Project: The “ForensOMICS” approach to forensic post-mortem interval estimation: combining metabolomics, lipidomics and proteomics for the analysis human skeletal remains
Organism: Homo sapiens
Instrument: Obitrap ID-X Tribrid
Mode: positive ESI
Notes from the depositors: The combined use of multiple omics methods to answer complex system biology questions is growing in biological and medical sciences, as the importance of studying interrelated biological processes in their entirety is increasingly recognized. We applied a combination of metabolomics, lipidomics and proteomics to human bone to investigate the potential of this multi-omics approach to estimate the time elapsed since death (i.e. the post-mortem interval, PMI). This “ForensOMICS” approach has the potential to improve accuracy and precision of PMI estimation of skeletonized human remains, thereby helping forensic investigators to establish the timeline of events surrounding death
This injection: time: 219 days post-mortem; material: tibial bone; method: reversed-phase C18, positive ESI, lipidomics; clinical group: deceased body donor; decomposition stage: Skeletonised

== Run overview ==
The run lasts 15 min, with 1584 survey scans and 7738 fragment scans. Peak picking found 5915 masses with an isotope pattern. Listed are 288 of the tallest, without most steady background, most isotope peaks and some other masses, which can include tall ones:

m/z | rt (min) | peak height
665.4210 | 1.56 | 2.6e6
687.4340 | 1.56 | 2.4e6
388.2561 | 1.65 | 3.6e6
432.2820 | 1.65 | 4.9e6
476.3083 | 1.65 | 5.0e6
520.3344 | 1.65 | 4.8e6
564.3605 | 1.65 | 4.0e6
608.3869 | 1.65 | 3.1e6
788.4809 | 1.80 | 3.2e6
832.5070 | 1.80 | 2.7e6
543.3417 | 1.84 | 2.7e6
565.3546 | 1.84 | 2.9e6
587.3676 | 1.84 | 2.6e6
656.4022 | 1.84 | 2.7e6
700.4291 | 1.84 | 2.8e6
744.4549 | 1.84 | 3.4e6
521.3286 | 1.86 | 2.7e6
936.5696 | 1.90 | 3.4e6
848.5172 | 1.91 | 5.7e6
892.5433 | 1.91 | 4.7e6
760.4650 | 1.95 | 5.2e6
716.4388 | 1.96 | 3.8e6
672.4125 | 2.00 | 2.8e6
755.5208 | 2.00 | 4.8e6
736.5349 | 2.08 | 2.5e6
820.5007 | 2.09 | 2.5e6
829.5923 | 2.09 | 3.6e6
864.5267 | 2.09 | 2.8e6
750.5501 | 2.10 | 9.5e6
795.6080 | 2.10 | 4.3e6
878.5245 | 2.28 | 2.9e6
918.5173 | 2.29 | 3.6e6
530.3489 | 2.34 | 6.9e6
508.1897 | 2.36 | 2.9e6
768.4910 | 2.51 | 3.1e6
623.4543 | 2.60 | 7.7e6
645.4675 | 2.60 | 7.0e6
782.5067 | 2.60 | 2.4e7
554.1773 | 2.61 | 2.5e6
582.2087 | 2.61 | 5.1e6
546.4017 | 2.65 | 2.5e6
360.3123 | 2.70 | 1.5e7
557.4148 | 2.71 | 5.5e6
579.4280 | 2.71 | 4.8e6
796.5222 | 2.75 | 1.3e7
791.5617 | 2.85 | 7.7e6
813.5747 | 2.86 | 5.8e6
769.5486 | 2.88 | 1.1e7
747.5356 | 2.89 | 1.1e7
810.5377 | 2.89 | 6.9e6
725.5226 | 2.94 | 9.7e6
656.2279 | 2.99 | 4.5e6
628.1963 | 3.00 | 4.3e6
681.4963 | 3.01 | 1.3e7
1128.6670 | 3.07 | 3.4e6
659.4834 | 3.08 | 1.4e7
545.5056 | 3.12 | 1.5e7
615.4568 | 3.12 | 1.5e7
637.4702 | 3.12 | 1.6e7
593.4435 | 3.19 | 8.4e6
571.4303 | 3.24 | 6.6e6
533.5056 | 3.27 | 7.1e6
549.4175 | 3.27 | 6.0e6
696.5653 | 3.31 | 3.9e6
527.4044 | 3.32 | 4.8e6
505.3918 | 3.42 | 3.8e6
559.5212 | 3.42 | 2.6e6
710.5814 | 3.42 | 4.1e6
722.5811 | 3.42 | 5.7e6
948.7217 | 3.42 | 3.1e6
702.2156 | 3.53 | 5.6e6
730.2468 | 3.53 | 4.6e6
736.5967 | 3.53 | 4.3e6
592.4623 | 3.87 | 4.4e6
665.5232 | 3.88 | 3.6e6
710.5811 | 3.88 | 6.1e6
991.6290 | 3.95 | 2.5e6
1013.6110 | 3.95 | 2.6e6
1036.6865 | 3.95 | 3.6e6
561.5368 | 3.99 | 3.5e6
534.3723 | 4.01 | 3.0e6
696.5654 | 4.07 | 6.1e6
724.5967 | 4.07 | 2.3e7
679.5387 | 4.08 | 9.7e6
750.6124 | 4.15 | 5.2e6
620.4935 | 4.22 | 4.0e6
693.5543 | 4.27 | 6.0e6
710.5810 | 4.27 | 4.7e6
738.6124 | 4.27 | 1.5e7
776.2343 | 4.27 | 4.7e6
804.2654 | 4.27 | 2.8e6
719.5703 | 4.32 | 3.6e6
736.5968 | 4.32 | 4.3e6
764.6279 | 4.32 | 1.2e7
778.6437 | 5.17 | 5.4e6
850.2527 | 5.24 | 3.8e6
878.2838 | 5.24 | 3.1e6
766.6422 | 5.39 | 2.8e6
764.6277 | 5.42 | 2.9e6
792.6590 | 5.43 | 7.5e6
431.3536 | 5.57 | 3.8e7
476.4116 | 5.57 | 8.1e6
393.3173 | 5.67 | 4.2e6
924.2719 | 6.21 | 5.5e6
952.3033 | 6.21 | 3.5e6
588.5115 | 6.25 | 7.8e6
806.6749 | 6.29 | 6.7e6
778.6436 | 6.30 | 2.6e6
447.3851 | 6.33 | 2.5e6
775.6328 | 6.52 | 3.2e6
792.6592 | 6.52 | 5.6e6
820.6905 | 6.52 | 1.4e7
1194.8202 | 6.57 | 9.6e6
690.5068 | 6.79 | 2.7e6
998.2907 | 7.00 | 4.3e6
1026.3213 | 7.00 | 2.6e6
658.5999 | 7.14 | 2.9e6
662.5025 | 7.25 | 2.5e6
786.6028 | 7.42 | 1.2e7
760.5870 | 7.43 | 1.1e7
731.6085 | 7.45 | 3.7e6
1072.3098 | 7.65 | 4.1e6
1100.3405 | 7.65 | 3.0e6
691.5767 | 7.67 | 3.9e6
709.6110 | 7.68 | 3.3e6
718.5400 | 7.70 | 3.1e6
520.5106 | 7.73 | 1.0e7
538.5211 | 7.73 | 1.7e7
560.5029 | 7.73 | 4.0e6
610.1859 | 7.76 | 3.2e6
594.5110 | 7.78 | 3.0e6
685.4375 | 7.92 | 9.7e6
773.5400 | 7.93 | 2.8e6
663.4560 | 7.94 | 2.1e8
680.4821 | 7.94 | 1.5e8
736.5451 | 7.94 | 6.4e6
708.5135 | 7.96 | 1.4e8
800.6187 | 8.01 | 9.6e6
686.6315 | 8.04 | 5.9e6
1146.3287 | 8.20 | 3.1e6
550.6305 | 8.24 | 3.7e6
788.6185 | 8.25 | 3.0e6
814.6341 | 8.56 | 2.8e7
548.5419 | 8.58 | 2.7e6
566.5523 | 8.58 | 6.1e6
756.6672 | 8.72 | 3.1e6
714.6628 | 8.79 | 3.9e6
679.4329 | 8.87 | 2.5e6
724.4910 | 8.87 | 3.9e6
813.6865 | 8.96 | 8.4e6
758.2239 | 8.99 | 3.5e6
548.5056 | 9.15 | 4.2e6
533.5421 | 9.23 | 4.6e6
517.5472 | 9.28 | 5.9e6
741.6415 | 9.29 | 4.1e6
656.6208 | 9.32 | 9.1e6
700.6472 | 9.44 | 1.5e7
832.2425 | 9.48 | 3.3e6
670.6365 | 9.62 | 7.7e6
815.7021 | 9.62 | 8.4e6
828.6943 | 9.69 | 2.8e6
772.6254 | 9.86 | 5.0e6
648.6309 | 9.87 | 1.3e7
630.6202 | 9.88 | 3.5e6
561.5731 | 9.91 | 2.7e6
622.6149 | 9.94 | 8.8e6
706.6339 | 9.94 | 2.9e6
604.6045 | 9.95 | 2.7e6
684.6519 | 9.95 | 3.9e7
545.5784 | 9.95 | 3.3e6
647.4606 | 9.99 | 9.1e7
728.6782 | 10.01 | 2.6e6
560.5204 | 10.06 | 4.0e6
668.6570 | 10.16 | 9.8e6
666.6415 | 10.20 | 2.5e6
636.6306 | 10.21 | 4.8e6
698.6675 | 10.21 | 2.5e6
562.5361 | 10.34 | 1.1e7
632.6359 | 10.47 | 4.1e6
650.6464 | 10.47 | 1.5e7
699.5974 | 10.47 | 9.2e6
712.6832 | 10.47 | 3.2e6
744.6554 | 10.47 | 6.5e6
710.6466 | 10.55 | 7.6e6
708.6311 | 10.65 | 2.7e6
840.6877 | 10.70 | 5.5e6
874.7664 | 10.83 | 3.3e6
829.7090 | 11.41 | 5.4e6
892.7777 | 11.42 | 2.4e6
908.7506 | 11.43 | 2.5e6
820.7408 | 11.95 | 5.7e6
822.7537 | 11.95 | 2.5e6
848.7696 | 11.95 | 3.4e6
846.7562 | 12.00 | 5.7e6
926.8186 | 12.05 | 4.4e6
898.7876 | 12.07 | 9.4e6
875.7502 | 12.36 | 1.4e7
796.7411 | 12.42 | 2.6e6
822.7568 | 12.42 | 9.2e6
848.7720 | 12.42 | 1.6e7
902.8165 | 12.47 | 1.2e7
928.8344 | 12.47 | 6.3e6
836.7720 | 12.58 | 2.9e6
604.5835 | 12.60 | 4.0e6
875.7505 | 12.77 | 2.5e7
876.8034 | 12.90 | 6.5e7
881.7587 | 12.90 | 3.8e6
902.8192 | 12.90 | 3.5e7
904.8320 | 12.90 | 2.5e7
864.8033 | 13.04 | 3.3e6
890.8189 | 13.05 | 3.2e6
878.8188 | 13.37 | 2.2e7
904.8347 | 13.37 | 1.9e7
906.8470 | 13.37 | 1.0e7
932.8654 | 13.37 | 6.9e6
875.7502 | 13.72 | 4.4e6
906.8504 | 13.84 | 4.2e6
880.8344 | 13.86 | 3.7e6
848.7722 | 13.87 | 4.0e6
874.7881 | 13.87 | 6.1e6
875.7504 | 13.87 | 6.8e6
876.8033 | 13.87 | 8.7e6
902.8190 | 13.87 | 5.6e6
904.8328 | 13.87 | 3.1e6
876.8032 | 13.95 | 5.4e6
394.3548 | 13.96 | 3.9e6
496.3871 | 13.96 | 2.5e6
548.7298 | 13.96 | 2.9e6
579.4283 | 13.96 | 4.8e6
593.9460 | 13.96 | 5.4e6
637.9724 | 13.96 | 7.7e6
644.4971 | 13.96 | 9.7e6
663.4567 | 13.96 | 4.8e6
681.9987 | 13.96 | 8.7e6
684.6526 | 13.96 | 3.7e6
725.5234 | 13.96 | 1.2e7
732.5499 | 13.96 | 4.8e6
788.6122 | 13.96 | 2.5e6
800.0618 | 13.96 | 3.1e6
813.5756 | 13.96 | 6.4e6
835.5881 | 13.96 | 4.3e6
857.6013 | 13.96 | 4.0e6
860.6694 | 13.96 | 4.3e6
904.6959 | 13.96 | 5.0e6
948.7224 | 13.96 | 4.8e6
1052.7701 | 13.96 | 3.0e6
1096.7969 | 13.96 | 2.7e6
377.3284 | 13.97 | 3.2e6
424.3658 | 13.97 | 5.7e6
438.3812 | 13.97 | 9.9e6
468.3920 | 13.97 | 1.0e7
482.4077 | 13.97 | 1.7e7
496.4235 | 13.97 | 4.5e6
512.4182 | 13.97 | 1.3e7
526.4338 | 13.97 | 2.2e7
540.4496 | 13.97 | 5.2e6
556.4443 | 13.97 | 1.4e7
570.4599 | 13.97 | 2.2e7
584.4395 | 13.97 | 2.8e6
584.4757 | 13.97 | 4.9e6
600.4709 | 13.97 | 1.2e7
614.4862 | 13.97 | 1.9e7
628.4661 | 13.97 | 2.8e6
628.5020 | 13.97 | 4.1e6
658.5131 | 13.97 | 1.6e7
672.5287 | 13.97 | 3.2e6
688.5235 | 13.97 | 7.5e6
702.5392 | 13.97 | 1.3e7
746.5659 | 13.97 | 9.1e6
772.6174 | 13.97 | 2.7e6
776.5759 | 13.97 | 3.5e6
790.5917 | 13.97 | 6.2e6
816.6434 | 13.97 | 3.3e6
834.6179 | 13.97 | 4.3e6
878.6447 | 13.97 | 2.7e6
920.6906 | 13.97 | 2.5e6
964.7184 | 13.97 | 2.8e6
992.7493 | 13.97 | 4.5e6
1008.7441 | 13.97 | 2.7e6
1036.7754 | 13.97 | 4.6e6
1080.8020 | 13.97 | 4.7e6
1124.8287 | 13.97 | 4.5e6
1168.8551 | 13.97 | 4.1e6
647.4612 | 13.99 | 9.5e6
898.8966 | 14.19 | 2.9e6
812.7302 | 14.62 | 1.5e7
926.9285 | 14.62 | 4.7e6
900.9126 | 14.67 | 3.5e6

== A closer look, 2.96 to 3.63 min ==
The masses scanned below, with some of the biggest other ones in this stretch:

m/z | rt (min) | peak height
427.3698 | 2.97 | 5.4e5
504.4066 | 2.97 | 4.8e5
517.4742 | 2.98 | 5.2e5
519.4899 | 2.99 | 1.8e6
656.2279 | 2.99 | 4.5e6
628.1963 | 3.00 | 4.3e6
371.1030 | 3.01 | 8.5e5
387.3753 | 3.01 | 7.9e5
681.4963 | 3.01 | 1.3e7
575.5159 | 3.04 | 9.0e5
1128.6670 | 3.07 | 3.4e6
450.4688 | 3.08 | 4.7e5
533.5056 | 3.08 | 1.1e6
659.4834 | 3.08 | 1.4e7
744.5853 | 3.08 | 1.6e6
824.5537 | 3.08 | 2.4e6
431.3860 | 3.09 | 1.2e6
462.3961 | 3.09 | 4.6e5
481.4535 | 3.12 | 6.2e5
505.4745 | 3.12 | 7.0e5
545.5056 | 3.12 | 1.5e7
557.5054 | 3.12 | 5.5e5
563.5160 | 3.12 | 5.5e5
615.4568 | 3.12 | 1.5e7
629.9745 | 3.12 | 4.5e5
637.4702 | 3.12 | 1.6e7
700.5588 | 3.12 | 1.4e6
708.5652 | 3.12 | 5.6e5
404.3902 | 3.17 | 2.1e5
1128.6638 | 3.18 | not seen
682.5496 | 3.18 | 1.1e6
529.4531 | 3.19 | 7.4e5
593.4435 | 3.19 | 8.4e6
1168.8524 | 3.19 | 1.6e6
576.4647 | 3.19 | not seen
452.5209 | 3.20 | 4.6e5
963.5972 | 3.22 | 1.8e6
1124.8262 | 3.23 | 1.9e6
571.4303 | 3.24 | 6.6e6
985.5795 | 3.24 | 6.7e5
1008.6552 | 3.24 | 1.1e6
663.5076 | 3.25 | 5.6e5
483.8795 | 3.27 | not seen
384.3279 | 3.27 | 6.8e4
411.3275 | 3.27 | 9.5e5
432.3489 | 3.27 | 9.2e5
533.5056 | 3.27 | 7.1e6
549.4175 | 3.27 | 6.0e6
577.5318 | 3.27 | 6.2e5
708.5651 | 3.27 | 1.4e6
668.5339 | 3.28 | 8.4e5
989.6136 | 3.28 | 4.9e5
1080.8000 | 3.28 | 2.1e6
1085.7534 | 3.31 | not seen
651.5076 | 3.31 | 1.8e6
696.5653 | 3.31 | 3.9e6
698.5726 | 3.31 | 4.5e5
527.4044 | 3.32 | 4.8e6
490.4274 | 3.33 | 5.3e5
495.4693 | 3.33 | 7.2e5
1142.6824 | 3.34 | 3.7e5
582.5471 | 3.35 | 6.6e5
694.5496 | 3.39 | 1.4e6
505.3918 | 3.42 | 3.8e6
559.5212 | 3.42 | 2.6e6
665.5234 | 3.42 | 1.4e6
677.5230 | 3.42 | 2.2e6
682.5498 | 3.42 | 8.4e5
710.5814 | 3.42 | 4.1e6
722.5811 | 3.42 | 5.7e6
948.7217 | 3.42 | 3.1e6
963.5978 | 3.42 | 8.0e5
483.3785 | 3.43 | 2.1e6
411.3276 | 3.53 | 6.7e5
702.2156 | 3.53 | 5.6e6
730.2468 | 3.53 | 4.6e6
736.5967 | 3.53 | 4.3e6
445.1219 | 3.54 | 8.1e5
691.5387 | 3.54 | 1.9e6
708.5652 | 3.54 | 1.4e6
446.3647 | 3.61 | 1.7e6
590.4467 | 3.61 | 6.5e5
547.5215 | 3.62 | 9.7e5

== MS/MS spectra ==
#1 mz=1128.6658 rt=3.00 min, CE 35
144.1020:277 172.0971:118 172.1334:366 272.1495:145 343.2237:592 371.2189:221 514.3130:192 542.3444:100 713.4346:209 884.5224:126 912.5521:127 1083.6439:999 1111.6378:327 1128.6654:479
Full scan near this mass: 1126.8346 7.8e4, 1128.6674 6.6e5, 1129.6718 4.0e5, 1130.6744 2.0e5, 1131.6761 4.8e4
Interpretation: valinomycin, C54H90N6O18, [M+NH4]+, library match (level 2). SMILES CC(C)C1N=C(O)C(C(C)C)OC(=O)C(C(C)C)N=C(O)C(C)OC(=O)C(C(C)C)N=C(O)C(C(C)C)OC(=O)C(C(C)C)N=C(O)C(C)OC(=O)C(C(C)C)N=C(O)C(C(C)C)OC(=O)C(C(C)C)N=C(O)C(C)OC1=O No standard was run, so an isomer is possible.
Assigned peaks:
- 144.1020: C7H14NO2+
- 172.0971: C8H14NO3+
- 172.1334: C9H18NO2+
- 272.1495: C13H22NO5+
- 1083.6439: C53H91N6O17+ loss of CH3NO
- 1111.6378: C54H91N6O18+ loss of NH3
- 1128.6654: C54H94N7O18+ (precursor)

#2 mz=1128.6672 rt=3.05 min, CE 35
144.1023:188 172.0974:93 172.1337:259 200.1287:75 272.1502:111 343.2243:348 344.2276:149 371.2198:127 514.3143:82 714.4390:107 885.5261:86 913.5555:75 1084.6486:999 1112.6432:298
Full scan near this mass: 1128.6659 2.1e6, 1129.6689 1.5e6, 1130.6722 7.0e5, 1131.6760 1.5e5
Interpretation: Likely formula C54H90N6O18 ([M+NH4]+, ion C54H94N7O18+). (p = 1.00).
Assigned peaks:
- 144.1023: C7H14NO2+
- 172.0974: C8H14NO3+
- 172.1337: C9H18NO2+
- 200.1287: C10H18NO3+
- 371.2198: C19H27N6O2+
- 885.5261: C40H77N4O17+
- 1084.6486: C53H92N6O17+•
Possible structures for C54H90N6O18 [M+NH4]+ (probability):
- valinomycin, CC1OC(=O)C(C(C)C)N=C(O)C(C(C)C)OC(=O)C(C(C)C)N=C(O)C(C)OC(=O)C(C(C)C)N=C(O)C(C(C)C)OC(=O)C(C(C)C)N=C(O)C(C)OC(=O)C(C(C)C)N=C(O)C(C(C)C)OC(=O)C(C(C)C)N=C1O: 0.23
- CC1OC(=O)C(C(C)C)NC(=O)C(C(C)C)NC(=O)C(C(C)C)OC(=O)C(C)OC(=O)C(C(C)C)NC(=O)C(C(C)C)OC(=O)C(C(C)C)NC(=O)C(C)OC(=O)C(C(C)C)NC(=O)C(C(C)C)OC(=O)C(C(C)C)NC1=O: 0.08
- CC1NC(=O)C(C(C)C)OC(=O)C(C(C)C)NC(=O)C(C(C)C)OC(=O)C(C)NC(=O)C(C(C)C)OC(=O)C(C(C)C)NC(=O)C(C(C)C)OC(=O)C(C)NC(=O)C(C(C)C)OC(=O)C(C(C)C)NC(=O)C(C(C)C)OC1=O (in silico): 0.04
- other: 0.65

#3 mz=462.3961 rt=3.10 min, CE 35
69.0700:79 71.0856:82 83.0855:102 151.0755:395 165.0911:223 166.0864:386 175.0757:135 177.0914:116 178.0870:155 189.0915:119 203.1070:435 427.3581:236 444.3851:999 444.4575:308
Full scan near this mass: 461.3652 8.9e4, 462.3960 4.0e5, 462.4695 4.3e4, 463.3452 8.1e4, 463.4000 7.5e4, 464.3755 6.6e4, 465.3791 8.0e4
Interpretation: Ion formula probably C29H52NO3+. (p = 0.66).
Assigned peaks:
- 69.0700: C5H9+
- 71.0856: C5H11+
- 83.0855: C6H11+
- 151.0755: C9H11O2+
- 165.0911: C10H13O2+
- 166.0864: C9H12NO2+
- 175.0757: C11H11O2+
- 177.0914: C11H13O2+
- 178.0870: C10H12NO2+
- 189.0915: C12H13O2+
- 203.1070: C13H15O2+
- 427.3581: C29H47O2+ loss of H2O + NH3
- 444.3851: C29H50NO2+ loss of H2O

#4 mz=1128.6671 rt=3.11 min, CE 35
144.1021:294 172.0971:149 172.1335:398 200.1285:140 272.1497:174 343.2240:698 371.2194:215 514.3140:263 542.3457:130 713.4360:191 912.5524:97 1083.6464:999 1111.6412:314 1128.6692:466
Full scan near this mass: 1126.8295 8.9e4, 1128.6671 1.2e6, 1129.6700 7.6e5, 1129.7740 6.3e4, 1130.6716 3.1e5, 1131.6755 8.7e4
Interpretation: [M+NH4]+ of valinomycin (C54H90N6O18); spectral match. CC1OC(=O)C(C(C)C)N=C(O)C(C(C)C)OC(=O)C(C(C)C)N=C(O)C(C)OC(=O)C(C(C)C)N=C(O)C(C(C)C)OC(=O)C(C(C)C)N=C(O)C(C)OC(=O)C(C(C)C)N=C(O)C(C(C)C)OC(=O)C(C(C)C)N=C1O Isomers are not excluded.
Assigned peaks:
- 144.1021: C7H14NO2+
- 172.0971: C8H14NO3+
- 172.1335: C9H18NO2+
- 200.1285: C10H18NO3+
- 272.1497: C13H22NO5+
- 1083.6464: C53H91N6O17+ loss of CH3NO
- 1111.6412: C54H91N6O18+ loss of NH3
- 1128.6692: C54H94N7O18+ (precursor)

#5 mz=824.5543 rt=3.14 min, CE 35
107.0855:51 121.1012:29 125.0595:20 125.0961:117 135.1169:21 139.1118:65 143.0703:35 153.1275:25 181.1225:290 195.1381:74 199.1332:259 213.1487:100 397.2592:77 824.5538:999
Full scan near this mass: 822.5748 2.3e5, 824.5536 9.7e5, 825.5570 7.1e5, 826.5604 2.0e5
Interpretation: Tentatively CCC1CC2CCC(O2)C(C)C(=O)OC(C)CC2CCC(O2)C(C)C(=O)OC(C(C)C)CC2CCC(O2)C(C)C(=O)OC(C(C)C)CC2CCC(O2)C(C)C(=O)O1 or a related isomer (C45H74O12, [M+NH4]+). (p = 0.52).
Assigned peaks:
- 107.0855: C8H11+
- 121.1012: C9H13+
- 125.0595: C7H9O2+
- 125.0961: C8H13O+
- 135.1169: C10H15+
- 139.1118: C9H15O+
- 143.0703: C7H11O3+
- 153.1275: C10H17O+
- 181.1225: C11H17O2+
- 195.1381: C12H19O2+
- 199.1332: C11H19O3+
- 213.1487: C12H21O3+
- 397.2592: C22H37O6+
- 824.5538: C45H78NO12+ (precursor)
Possible structures for C45H74O12 [M+NH4]+ (probability):
- CCC1CC2CCC(O2)C(C)C(=O)OC(C)CC2CCC(O2)C(C)C(=O)OC(C(C)C)CC2CCC(O2)C(C)C(=O)OC(C(C)C)CC2CCC(O2)C(C)C(=O)O1: 0.21
- CCC1CC2CCC(O2)C(C)C(=O)OC(C(C)C)CC2CCC(O2)C(C)C(=O)OC(C(C)C)CC2CCC(O2)C(C)C(=O)OC(C)CC2CCC(O2)C(C)C(=O)O1: 0.16
- CCC1CC2CCC(O2)C(C)C(=O)OC(CC)CC2CCC(O2)C(C)C(=O)OC(C(C)C)CC2CCC(O2)C(C)C(=O)OC(CC)CC2CCC(O2)C(C)C(=O)O1 (in silico): 0.06
- other: 0.57

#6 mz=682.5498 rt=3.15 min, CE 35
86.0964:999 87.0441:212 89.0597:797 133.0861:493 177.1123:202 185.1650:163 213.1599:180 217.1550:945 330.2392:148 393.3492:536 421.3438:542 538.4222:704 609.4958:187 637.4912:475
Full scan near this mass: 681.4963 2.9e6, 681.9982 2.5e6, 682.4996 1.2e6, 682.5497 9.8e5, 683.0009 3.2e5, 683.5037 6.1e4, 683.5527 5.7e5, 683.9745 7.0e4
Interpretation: Ion formula probably C37H72N5O6+. The call may need more than this one scan. (p = 0.71) The spectrum may be mixed.
Assigned peaks:
- 86.0964: C5H12N+
- 87.0441: C4H7O2+
- 185.1650: C10H21N2O+
- 213.1599: C11H21N2O2+
- 217.1550: C10H21N2O3+
- 330.2392: C16H32N3O4+
- 393.3492: C24H45N2O2+
- 421.3438: C25H45N2O3+
- 538.4222: C30H56N3O5+
- 609.4958: C34H65N4O5+ loss of C3H7NO
- 637.4912: C35H65N4O6+ loss of C2H7N

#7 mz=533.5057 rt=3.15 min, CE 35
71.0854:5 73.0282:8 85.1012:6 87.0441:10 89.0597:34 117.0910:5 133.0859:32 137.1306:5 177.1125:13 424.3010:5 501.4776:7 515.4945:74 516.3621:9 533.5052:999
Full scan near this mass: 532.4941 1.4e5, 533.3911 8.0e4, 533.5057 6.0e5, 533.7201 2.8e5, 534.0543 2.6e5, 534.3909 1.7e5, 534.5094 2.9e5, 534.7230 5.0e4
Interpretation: Ion formula probably C34H65N2O2+. A better scan would help confirm this. (p = 0.75) The spectrum may be mixed.
Assigned peaks:
- 71.0854: C5H11+
- 73.0282: C3H5O2+
- 85.1012: C6H13+
- 87.0441: C4H7O2+
- 117.0910: C6H13O2+
- 501.4776: C33H61N2O+ loss of CH4O
- 515.4945: C34H63N2O+ loss of H2O
- 533.5052: C34H65N2O2+ (precursor)

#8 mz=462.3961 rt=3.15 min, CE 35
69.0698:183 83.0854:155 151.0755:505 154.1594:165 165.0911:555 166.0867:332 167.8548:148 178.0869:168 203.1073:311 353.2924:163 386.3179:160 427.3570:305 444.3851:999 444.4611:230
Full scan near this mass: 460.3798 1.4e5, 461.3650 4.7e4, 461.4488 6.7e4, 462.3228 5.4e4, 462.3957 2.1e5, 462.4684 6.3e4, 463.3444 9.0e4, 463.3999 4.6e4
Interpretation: Ion formula probably C29H52NO3+. (p = 0.66).
Assigned peaks:
- 69.0698: C5H9+
- 83.0854: C6H11+
- 151.0755: C9H11O2+
- 154.1594: C10H20N+
- 165.0911: C10H13O2+
- 166.0867: C9H12NO2+
- 178.0869: C10H12NO2+
- 203.1073: C13H15O2+
- 386.3179: C26H42O2+•
- 427.3570: C29H47O2+ loss of H2O + NH3
- 444.3851: C29H50NO2+ loss of H2O

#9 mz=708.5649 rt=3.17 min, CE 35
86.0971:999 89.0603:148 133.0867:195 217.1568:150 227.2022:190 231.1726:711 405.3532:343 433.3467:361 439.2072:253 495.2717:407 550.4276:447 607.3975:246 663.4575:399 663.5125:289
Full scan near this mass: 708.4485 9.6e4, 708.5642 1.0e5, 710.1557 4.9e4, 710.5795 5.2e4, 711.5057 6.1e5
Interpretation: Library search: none. No formula scored well. Fragments with one fitting formula: 89.0603 C4H9O2+, 86.0971 C5H12N+. Commonly read as 86.0971 (leucine or isoleucine immonium), though other structures fit.

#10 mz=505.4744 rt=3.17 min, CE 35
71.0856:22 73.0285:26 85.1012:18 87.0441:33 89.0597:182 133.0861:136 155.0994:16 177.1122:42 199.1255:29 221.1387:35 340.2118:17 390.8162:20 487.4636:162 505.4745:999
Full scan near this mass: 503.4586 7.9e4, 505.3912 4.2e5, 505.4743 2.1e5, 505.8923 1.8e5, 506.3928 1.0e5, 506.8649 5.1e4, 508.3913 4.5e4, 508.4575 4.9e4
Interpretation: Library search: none. No formula scored well. Neutral losses: H2O to 487.4636. Fragments with one fitting formula: 89.0597 C4H9O2+, 87.0441 C4H7O2+, 85.1012 C6H13+, 73.0285 C3H5O2+, 71.0856 C5H11+. Commonly read as 89.0597 (polyethylene glycol unit), though other structures fit. The spectrum may be mixed.

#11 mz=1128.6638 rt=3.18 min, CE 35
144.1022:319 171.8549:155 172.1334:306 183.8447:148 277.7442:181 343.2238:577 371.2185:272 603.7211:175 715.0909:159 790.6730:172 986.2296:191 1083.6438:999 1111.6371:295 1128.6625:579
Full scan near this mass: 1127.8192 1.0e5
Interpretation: Tentatively valinomycin, CC1OC(=O)C(C(C)C)N=C(O)C(C(C)C)OC(=O)C(C(C)C)N=C(O)C(C)OC(=O)C(C(C)C)N=C(O)C(C(C)C)OC(=O)C(C(C)C)N=C(O)C(C)OC(=O)C(C(C)C)N=C(O)C(C(C)C)OC(=O)C(C(C)C)N=C1O or a related isomer (C54H90N6O18, [M+NH4]+). A better scan would help confirm this. (p = 0.53).
Assigned peaks:
- 144.1022: C7H14NO2+
- 172.1334: C9H18NO2+
- 1083.6438: C53H91N6O17+ loss of CH3NO
- 1111.6371: C54H91N6O18+ loss of NH3
- 1128.6625: C54H94N7O18+ (precursor)
Possible structures for C54H90N6O18 [M+NH4]+ (probability):
- valinomycin, CC1OC(=O)C(C(C)C)N=C(O)C(C(C)C)OC(=O)C(C(C)C)N=C(O)C(C)OC(=O)C(C(C)C)N=C(O)C(C(C)C)OC(=O)C(C(C)C)N=C(O)C(C)OC(=O)C(C(C)C)N=C(O)C(C(C)C)OC(=O)C(C(C)C)N=C1O: 0.34
- other: 0.66

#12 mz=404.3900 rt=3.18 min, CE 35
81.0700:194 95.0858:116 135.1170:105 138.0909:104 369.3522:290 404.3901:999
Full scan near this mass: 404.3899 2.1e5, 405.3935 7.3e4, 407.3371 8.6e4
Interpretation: Tentatively CC(C)CCCC(C)C1CCC2C3CC(N)C4CC(O)CCC4(C)C3CCC12C or a related isomer (C27H49NO, [M+H]+). (p = 0.51).
Assigned peaks:
- 81.0700: C6H9+
- 95.0858: C7H11+
- 135.1170: C10H15+
- 138.0909: C8H12NO+
- 369.3522: C27H45+ loss of H2O + NH3
- 404.3901: C27H50NO+ (precursor)
Possible structures for C27H49NO [M+H]+ (probability):
- CC(C)CCCC(C)C1CCC2C3CC(N)C4CC(O)CCC4(C)C3CCC12C: 0.35
- CC(C)CCCC(C)C1CCC2C3CCC4CC(O)C(N)CC4(C)C3CCC12C: 0.12
- CC(C)CCCC(C)C1CCC2C3C(O)CC4CC(N)CCC4(C)C3CCC12C: 0.11
- CC(C)CCCC(C)C1CCC2C3CC(N)C4CCCC(O)C4(C)C3CCC12C: 0.05
- CC(C)CCCC(C)C1CCC2C3C(N)CC4CC(O)CCC4(C)C3CCC12C: 0.05
- other: 0.32

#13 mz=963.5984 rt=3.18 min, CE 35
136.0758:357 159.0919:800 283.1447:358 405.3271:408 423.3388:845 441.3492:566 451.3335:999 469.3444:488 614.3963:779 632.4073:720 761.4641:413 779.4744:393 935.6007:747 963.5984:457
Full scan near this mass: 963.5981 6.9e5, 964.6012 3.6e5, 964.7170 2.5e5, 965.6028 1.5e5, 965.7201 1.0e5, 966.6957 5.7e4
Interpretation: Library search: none. No formula scored well. Neutral losses: CO to 935.6007. Fragments with one fitting formula: 159.0919 C10H11N2+, 136.0758 C8H10NO+. Commonly read as 159.0919 (tryptophan immonium), 136.0758 (tyrosine immonium), though other structures fit.

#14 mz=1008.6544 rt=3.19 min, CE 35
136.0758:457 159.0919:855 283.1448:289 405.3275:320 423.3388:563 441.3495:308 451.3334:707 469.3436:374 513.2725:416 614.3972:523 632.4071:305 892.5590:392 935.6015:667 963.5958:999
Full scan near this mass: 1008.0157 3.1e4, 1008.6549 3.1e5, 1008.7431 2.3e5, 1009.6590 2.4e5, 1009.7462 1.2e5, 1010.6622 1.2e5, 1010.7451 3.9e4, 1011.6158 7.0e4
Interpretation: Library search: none. No formula scored well. Neutral losses: C2H7N to 963.5958. Fragments with one fitting formula: 159.0919 C10H11N2+, 136.0758 C8H10NO+. Commonly read as 159.0919 (tryptophan immonium), 136.0758 (tyrosine immonium), though other structures fit.

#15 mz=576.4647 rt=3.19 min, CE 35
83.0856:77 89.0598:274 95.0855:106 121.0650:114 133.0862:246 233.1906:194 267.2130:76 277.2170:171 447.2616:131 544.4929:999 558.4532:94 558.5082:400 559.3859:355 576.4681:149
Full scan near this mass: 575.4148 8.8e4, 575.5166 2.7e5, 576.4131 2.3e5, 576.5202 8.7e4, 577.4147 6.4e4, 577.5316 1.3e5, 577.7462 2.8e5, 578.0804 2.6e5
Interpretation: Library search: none. No formula scored well. Fragments with one fitting formula: 121.0650 C8H9O+, 95.0855 C7H11+, 89.0598 C4H9O2+, 83.0856 C6H11+. Commonly read as 89.0598 (polyethylene glycol unit), though other structures fit.

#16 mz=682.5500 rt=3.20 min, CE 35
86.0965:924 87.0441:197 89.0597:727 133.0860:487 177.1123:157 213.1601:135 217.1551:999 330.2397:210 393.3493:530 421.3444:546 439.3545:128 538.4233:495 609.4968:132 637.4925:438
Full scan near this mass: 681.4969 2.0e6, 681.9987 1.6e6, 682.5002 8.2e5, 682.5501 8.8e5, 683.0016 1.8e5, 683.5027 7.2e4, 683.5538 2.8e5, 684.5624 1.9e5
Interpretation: Likely formula C37H68N4O6 ([M+NH4]+, ion C37H72N5O6+). A better scan would help confirm this. (p = 0.86) The spectrum may be mixed.
Assigned peaks:
- 86.0965: C5H12N+
- 87.0441: C4H7O2+
- 213.1601: C11H21N2O2+
- 217.1551: C10H21N2O3+
- 330.2397: C16H32N3O4+
- 393.3493: C24H45N2O2+
- 421.3444: C25H45N2O3+
- 439.3545: C25H47N2O4+
- 609.4968: C34H65N4O5+ loss of C3H7NO
- 637.4925: C35H65N4O6+ loss of C2H7N

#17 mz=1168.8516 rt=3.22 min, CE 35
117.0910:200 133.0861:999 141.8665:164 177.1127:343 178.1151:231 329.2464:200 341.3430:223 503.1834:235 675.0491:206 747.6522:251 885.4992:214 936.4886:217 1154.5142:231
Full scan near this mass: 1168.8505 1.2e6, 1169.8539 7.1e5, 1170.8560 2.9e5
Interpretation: Ion formula probably C58H122NO21+. A better scan would help confirm this. (p = 0.75).
Assigned peaks:
- 117.0910: C6H13O2+
- 177.1127: C8H17O4+
- 341.3430: C22H45O2+

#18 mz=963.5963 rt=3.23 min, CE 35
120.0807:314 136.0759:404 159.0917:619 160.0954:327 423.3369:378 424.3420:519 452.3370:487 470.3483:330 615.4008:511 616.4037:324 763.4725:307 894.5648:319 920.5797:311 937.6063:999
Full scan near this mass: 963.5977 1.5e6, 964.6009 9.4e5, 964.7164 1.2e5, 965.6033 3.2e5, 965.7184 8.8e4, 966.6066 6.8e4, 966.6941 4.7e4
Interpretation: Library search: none. No formula scored well. Fragments with one fitting formula: 159.0917 C10H11N2+, 136.0759 C8H10NO+, 120.0807 C8H10N+. Commonly read as 159.0917 (tryptophan immonium), 136.0759 (tyrosine immonium), 120.0807 (phenylalanine immonium), though other structures fit.

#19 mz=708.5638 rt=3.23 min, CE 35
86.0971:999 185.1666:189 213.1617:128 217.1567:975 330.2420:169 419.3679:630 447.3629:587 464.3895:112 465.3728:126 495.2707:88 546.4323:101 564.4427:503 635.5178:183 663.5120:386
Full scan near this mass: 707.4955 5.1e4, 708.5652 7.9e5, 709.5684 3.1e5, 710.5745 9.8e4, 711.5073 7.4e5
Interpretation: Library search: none. No formula scored well. Fragments with one fitting formula: 86.0971 C5H12N+. Commonly read as 86.0971 (leucine or isoleucine immonium), though other structures fit.

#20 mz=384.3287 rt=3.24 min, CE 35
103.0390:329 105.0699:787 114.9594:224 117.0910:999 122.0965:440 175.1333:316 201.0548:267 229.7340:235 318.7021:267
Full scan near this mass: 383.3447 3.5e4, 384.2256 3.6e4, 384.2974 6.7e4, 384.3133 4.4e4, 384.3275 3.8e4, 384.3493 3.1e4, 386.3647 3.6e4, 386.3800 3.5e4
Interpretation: Ion formula probably C26H42NO+. A better scan would help confirm this. Much of the strong signal is not assigned to this ion. The spectrum may be mixed.

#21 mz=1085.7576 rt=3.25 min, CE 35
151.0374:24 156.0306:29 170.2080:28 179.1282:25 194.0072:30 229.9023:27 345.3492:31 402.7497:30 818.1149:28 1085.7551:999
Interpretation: Ion formula probably C54H110NaO19+. This ion alone may not settle the call.

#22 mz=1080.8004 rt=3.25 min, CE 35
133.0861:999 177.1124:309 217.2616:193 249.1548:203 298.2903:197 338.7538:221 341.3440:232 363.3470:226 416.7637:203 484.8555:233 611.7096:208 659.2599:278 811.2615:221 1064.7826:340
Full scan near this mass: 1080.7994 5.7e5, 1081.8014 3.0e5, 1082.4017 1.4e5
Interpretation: Ion formula probably C54H114NO19+. A better scan would help confirm this.

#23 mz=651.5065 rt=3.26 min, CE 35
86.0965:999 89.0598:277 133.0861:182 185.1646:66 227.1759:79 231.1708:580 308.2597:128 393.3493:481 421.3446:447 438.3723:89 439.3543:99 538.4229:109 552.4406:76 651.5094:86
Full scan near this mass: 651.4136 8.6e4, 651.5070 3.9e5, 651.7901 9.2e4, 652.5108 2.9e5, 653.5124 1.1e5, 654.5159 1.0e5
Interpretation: Likely formula C36H66N4O6 ([M+H]+, ion C36H67N4O6+). (p = 0.87).
Assigned peaks:
- 86.0965: C5H12N+
- 185.1646: C10H21N2O+
- 227.1759: C12H23N2O2+
- 231.1708: C11H23N2O3+
- 308.2597: C19H34NO2+
- 393.3493: C24H45N2O2+
- 439.3543: C25H47N2O4+
- 538.4229: C30H56N3O5+
- 651.5094: C36H67N4O6+ (precursor)

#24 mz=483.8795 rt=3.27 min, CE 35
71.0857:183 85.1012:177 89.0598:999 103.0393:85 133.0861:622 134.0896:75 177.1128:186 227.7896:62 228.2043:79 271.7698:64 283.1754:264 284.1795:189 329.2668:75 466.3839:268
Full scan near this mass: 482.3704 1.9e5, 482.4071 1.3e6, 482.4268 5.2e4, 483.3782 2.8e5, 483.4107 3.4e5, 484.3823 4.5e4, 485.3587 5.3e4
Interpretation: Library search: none. No formula scored well. Fragments with one fitting formula: 103.0393 C4H7O3+, 89.0598 C4H9O2+, 85.1012 C6H13+, 71.0857 C5H11+. Commonly read as 89.0598 (polyethylene glycol unit), though other structures fit.

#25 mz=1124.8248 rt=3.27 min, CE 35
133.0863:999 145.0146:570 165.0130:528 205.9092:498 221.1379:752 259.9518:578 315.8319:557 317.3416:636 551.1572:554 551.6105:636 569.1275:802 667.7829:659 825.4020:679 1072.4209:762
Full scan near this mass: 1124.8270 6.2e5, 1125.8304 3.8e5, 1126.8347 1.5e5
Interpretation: Ion formula probably C56H118NO20+. A better scan would help confirm this. Much of the strong signal is not assigned to this ion.

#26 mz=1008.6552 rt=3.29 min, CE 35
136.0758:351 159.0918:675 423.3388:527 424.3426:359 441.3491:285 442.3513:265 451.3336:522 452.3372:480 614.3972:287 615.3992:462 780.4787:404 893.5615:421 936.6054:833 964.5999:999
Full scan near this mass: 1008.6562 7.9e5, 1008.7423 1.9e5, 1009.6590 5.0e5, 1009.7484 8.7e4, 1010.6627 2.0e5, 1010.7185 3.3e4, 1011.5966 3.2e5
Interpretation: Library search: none. No formula scored well. Fragments with one fitting formula: 159.0918 C10H11N2+, 136.0758 C8H10NO+. Commonly read as 159.0918 (tryptophan immonium), 136.0758 (tyrosine immonium), though other structures fit.

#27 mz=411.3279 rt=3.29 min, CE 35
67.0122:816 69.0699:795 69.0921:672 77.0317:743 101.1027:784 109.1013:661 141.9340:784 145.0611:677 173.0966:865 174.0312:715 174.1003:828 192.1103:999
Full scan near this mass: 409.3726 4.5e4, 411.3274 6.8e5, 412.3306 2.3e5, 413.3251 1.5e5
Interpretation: The ion is C28H43O2+. A better scan would help confirm this. Much of the strong signal is not assigned to this ion.

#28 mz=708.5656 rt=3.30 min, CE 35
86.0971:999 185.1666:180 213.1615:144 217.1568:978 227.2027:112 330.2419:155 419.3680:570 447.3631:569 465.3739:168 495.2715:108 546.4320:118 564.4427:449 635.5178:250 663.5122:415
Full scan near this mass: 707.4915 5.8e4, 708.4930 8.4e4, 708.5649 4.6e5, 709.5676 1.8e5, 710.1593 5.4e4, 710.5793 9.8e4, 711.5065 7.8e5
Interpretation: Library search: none. No formula scored well. Fragments with one fitting formula: 86.0971 C5H12N+. Commonly read as 86.0971 (leucine or isoleucine immonium), though other structures fit.

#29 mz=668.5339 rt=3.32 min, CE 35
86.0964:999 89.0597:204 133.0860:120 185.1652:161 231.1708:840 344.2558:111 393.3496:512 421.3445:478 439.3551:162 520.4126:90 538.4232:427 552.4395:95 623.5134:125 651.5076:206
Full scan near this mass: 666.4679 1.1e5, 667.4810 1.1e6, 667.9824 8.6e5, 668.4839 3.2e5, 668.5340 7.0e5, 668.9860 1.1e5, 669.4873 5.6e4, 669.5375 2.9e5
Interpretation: Elutes with scan 23, and the two masses fit one molecule, C36H66N4O6, as [M+H]+ there and [M+NH4]+ here. That would make the ion C36H70N5O6+.
Assigned peaks:
- 86.0964: C5H12N+
- 185.1652: C10H21N2O+
- 231.1708: C11H23N2O3+
- 421.3445: C25H45N2O3+
- 439.3551: C25H47N2O4+
- 520.4126: C30H54N3O4+
- 538.4232: C30H56N3O5+
- 623.5134: C35H67N4O5+ loss of CH3NO
- 651.5076: C36H67N4O6+ loss of NH3

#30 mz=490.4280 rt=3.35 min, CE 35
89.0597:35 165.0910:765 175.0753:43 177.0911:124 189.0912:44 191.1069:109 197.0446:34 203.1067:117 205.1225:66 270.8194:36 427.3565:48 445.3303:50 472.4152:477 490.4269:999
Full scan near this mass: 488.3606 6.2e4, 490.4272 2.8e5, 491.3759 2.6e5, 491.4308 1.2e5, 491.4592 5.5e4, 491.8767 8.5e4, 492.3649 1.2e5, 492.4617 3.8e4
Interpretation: Level 4: C31H55NO3 | [M+H]+.
Assigned peaks:
- 165.0910: C10H13O2+
- 175.0753: C11H11O2+
- 177.0911: C11H13O2+
- 189.0912: C12H13O2+
- 191.1069: C12H15O2+
- 203.1067: C13H15O2+
- 205.1225: C13H17O2+
- 427.3565: C29H47O2+
- 472.4152: C31H54NO2+ loss of H2O
- 490.4269: C31H56NO3+ (precursor)

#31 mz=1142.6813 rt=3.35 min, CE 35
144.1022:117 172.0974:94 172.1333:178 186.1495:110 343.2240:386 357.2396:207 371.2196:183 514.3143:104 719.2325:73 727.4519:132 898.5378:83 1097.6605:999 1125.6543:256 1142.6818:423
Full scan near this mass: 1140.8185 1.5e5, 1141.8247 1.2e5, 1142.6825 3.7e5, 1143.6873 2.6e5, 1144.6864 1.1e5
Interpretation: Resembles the [M+NH4]+ spectrum of valinomycin (CC1OC(=O)C(C(C)C)N=C(O)C(C(C)C)OC(=O)C(C(C)C)N=C(O)C(C)OC(=O)C(C(C)C)N=C(O)C(C(C)C)OC(=O)C(C(C)C)N=C(O)C(C)OC(=O)C(C(C)C)N=C(O)C(C(C)C)OC(=O)C(C(C)C)N=C1O, m/z 1128.6650); the precursor differs by +CH2. Formula C55H92N6O18, [M+NH4]+. The scaffold is a hypothesis.
Assigned peaks:
- 144.1022: C7H14NO2+
- 172.0974: C8H14NO3+
- 172.1333: C9H18NO2+
- 186.1495: C10H20NO2+
- 371.2196: C19H27N6O2+
- 1097.6605: C54H93N6O17+ loss of CH3NO
- 1125.6543: C55H93N6O18+ loss of NH3
- 1142.6818: C55H96N7O18+ (precursor)

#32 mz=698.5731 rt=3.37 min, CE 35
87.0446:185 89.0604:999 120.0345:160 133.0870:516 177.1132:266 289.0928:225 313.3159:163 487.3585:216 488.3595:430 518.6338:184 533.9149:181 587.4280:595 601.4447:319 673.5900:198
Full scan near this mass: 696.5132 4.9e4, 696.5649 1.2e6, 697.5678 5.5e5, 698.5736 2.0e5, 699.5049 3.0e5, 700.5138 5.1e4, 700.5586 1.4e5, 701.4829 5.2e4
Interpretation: Ion formula probably C44H76NO5+. The call may need more than this one scan. Much of the strong signal is not assigned to this ion.

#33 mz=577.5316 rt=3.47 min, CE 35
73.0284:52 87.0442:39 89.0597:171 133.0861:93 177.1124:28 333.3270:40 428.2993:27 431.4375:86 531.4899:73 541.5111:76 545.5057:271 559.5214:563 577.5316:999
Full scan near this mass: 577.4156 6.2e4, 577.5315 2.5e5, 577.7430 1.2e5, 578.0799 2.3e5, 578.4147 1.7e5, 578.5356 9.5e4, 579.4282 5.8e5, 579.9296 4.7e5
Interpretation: Ion formula probably C36H69N2O3+. This ion alone may not settle the call. (p = 0.77) The spectrum may be mixed.
Assigned peaks:
- 73.0284: C3H5O2+
- 87.0442: C4H7O2+
- 333.3270: C22H41N2+
- 431.4375: C29H55N2+
- 531.4899: C34H63N2O2+ loss of C2H6O
- 541.5111: C36H65N2O+ loss of 2 H2O
- 545.5057: C35H65N2O2+ loss of CH4O
- 559.5214: C36H67N2O2+ loss of H2O
- 577.5316: C36H69N2O3+ (precursor)

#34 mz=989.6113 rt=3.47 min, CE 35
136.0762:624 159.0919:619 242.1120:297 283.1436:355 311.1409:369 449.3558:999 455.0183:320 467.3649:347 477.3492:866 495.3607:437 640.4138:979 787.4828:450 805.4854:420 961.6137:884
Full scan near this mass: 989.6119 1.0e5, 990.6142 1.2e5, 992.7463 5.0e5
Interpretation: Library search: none. No formula scored well. Neutral losses: CO to 961.6137. Fragments with one fitting formula: 159.0919 C10H11N2+, 136.0762 C8H10NO+. Commonly read as 159.0919 (tryptophan immonium), 136.0762 (tyrosine immonium), though other structures fit.

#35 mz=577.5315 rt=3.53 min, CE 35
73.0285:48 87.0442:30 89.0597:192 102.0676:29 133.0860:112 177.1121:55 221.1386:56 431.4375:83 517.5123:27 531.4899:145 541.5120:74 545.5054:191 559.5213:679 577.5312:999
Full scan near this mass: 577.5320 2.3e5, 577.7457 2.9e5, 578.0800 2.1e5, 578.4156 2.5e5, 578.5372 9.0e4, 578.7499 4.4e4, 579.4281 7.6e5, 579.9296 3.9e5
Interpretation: Ion formula probably C36H69N2O3+. This ion alone may not settle the call. (p = 0.73) The spectrum may be mixed.
Assigned peaks:
- 73.0285: C3H5O2+
- 87.0442: C4H7O2+
- 431.4375: C29H55N2+
- 531.4899: C34H63N2O2+ loss of C2H6O
- 545.5054: C35H65N2O2+ loss of CH4O
- 559.5213: C36H67N2O2+ loss of H2O
- 577.5312: C36H69N2O3+ (precursor)

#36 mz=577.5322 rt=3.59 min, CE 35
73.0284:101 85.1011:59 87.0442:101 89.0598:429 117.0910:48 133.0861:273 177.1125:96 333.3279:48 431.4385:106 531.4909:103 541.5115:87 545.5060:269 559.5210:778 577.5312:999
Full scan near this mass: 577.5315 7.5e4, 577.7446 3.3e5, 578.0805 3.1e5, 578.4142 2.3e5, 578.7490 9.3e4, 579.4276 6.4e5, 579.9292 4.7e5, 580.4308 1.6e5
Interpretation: Ion formula probably C36H69N2O3+. This ion alone may not settle the call. (p = 0.50) The spectrum may be mixed.
Assigned peaks:
- 73.0284: C3H5O2+
- 85.1011: C6H13+
- 87.0442: C4H7O2+
- 117.0910: C6H13O2+
- 333.3279: C22H41N2+
- 531.4909: C34H63N2O2+ loss of C2H6O
- 541.5115: C36H65N2O+ loss of 2 H2O
- 545.5060: C35H65N2O2+ loss of CH4O
- 559.5210: C36H67N2O2+ loss of H2O
- 577.5312: C36H69N2O3+ (precursor)

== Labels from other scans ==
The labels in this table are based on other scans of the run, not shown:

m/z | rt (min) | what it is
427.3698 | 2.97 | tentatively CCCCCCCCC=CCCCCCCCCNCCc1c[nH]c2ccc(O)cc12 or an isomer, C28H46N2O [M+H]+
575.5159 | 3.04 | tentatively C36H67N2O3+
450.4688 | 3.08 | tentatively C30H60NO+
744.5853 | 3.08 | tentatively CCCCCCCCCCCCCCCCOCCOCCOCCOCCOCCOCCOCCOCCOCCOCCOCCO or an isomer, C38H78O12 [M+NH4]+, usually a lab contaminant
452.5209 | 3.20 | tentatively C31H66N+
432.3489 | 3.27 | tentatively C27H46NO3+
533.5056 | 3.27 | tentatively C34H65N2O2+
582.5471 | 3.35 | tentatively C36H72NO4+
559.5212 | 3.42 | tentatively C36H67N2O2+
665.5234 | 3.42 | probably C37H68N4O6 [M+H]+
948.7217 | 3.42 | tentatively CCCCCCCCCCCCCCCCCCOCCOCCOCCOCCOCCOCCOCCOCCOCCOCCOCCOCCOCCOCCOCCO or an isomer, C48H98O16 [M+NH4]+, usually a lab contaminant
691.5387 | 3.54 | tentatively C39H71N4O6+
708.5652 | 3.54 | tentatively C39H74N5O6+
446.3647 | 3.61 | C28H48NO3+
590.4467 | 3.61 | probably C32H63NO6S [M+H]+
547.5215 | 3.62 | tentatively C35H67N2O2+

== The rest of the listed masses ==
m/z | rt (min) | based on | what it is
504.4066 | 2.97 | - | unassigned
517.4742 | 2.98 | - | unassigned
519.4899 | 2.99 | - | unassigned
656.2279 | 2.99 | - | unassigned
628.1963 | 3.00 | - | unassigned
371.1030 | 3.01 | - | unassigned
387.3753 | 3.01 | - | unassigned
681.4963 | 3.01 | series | likely a PEG-type polymer or detergent, in a series with steps of C2H4O
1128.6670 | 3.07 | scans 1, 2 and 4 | putatively valinomycin, C54H90N6O18 [M+NH4]+
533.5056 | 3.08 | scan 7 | tentatively C34H65N2O2+ (the spectrum may be mixed)
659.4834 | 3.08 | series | likely a PEG-type polymer or detergent, in a series with steps of C2H4O
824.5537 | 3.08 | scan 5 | tentatively CCC1CC2CCC(O2)C(C)C(=O)OC(C)CC2CCC(O2)C(C)C(=O)OC(C(C)C)CC2CCC(O2)C(C)C(=O)OC(C(C)C)CC2CCC(O2)C(C)C(=O)O1 or an isomer, C45H74O12 [M+NH4]+
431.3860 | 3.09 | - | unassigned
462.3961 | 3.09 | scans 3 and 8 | tentatively C29H52NO3+
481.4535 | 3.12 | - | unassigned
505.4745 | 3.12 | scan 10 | unassigned
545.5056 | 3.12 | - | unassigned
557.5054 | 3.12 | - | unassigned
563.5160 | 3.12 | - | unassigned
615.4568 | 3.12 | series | likely a PEG-type polymer or detergent, in a series with steps of C2H4O
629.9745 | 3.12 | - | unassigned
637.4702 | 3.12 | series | likely a PEG-type polymer or detergent, in a series with steps of C2H4O
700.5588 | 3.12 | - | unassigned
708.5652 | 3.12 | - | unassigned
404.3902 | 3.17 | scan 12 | tentatively CC(C)CCCC(C)C1CCC2C3CC(N)C4CC(O)CCC4(C)C3CCC12C or an isomer, C27H49NO [M+H]+
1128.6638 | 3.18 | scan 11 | tentatively valinomycin or an isomer, C54H90N6O18 [M+NH4]+ (not in the survey scan, so doubtful)
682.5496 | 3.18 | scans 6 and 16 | probably C37H68N4O6 [M+NH4]+ (the spectrum may be mixed)
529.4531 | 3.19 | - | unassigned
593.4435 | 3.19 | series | likely a PEG-type polymer or detergent, in a series with steps of C2H4O
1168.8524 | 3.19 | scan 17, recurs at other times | tentatively C58H122NO21+ (perhaps background, or a peak's tail)
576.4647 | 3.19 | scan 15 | unassigned
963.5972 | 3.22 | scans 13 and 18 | unassigned
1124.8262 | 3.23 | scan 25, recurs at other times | tentatively C56H118NO20+ (the spectrum may be mixed) (perhaps background, or a peak's tail)
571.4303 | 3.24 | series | likely a PEG-type polymer or detergent, in a series with steps of C2H4O
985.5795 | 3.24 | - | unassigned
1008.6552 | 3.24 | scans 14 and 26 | unassigned
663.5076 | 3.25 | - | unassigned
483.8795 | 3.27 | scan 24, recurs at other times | unassigned (perhaps background, or a peak's tail)
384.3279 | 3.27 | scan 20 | tentatively C26H42NO+ (the spectrum may be mixed)
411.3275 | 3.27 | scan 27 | probably C28H43O2+ (the spectrum may be mixed)
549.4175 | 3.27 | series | likely a PEG-type polymer or detergent, in a series with steps of C2H4O
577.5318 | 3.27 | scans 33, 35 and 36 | tentatively C36H69N2O3+ (the spectrum may be mixed)
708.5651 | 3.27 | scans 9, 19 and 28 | unassigned
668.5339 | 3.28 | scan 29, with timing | probably [M+NH4]+ of the molecule that gives 651.5076 (C36H66N4O6)
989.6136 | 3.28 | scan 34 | unassigned
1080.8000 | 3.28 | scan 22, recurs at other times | tentatively C54H114NO19+ (perhaps background, or a peak's tail)
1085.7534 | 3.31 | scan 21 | tentatively C54H110NaO19+ (not in the survey scan, so doubtful)
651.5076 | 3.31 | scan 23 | probably C36H66N4O6 [M+H]+
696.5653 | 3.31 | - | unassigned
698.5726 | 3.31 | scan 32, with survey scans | probably an isotope peak of 696.5653, and not the ion that its scan alone suggests
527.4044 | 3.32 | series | likely a PEG-type polymer or detergent, in a series with steps of C2H4O
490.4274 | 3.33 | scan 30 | probably C31H55NO3 [M+H]+
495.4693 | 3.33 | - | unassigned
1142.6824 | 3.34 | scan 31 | probably C55H92N6O18 [M+NH4]+
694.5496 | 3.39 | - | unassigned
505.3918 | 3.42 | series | likely a PEG-type polymer or detergent, in a series with steps of C2H4O
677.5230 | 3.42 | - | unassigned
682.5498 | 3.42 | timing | probably [M+NH4]+ of the molecule that gives 665.5234 (C37H68N4O6)
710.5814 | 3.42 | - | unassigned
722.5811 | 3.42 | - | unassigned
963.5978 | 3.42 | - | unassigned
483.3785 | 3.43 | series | likely a PEG-type polymer or detergent, in a series with steps of C2H4O
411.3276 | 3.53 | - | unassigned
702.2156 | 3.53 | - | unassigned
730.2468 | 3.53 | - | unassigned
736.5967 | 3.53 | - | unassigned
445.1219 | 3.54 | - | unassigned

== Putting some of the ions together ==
- At 3.31 min, 2 masses probably come from one molecule, C36H66N4O6: 651.5076 [M+H]+ and 668.5339 [M+NH4]+.
- At 3.42 min, 2 masses probably come from one molecule, C37H68N4O6: 665.5234 [M+H]+ and 682.5498 [M+NH4]+.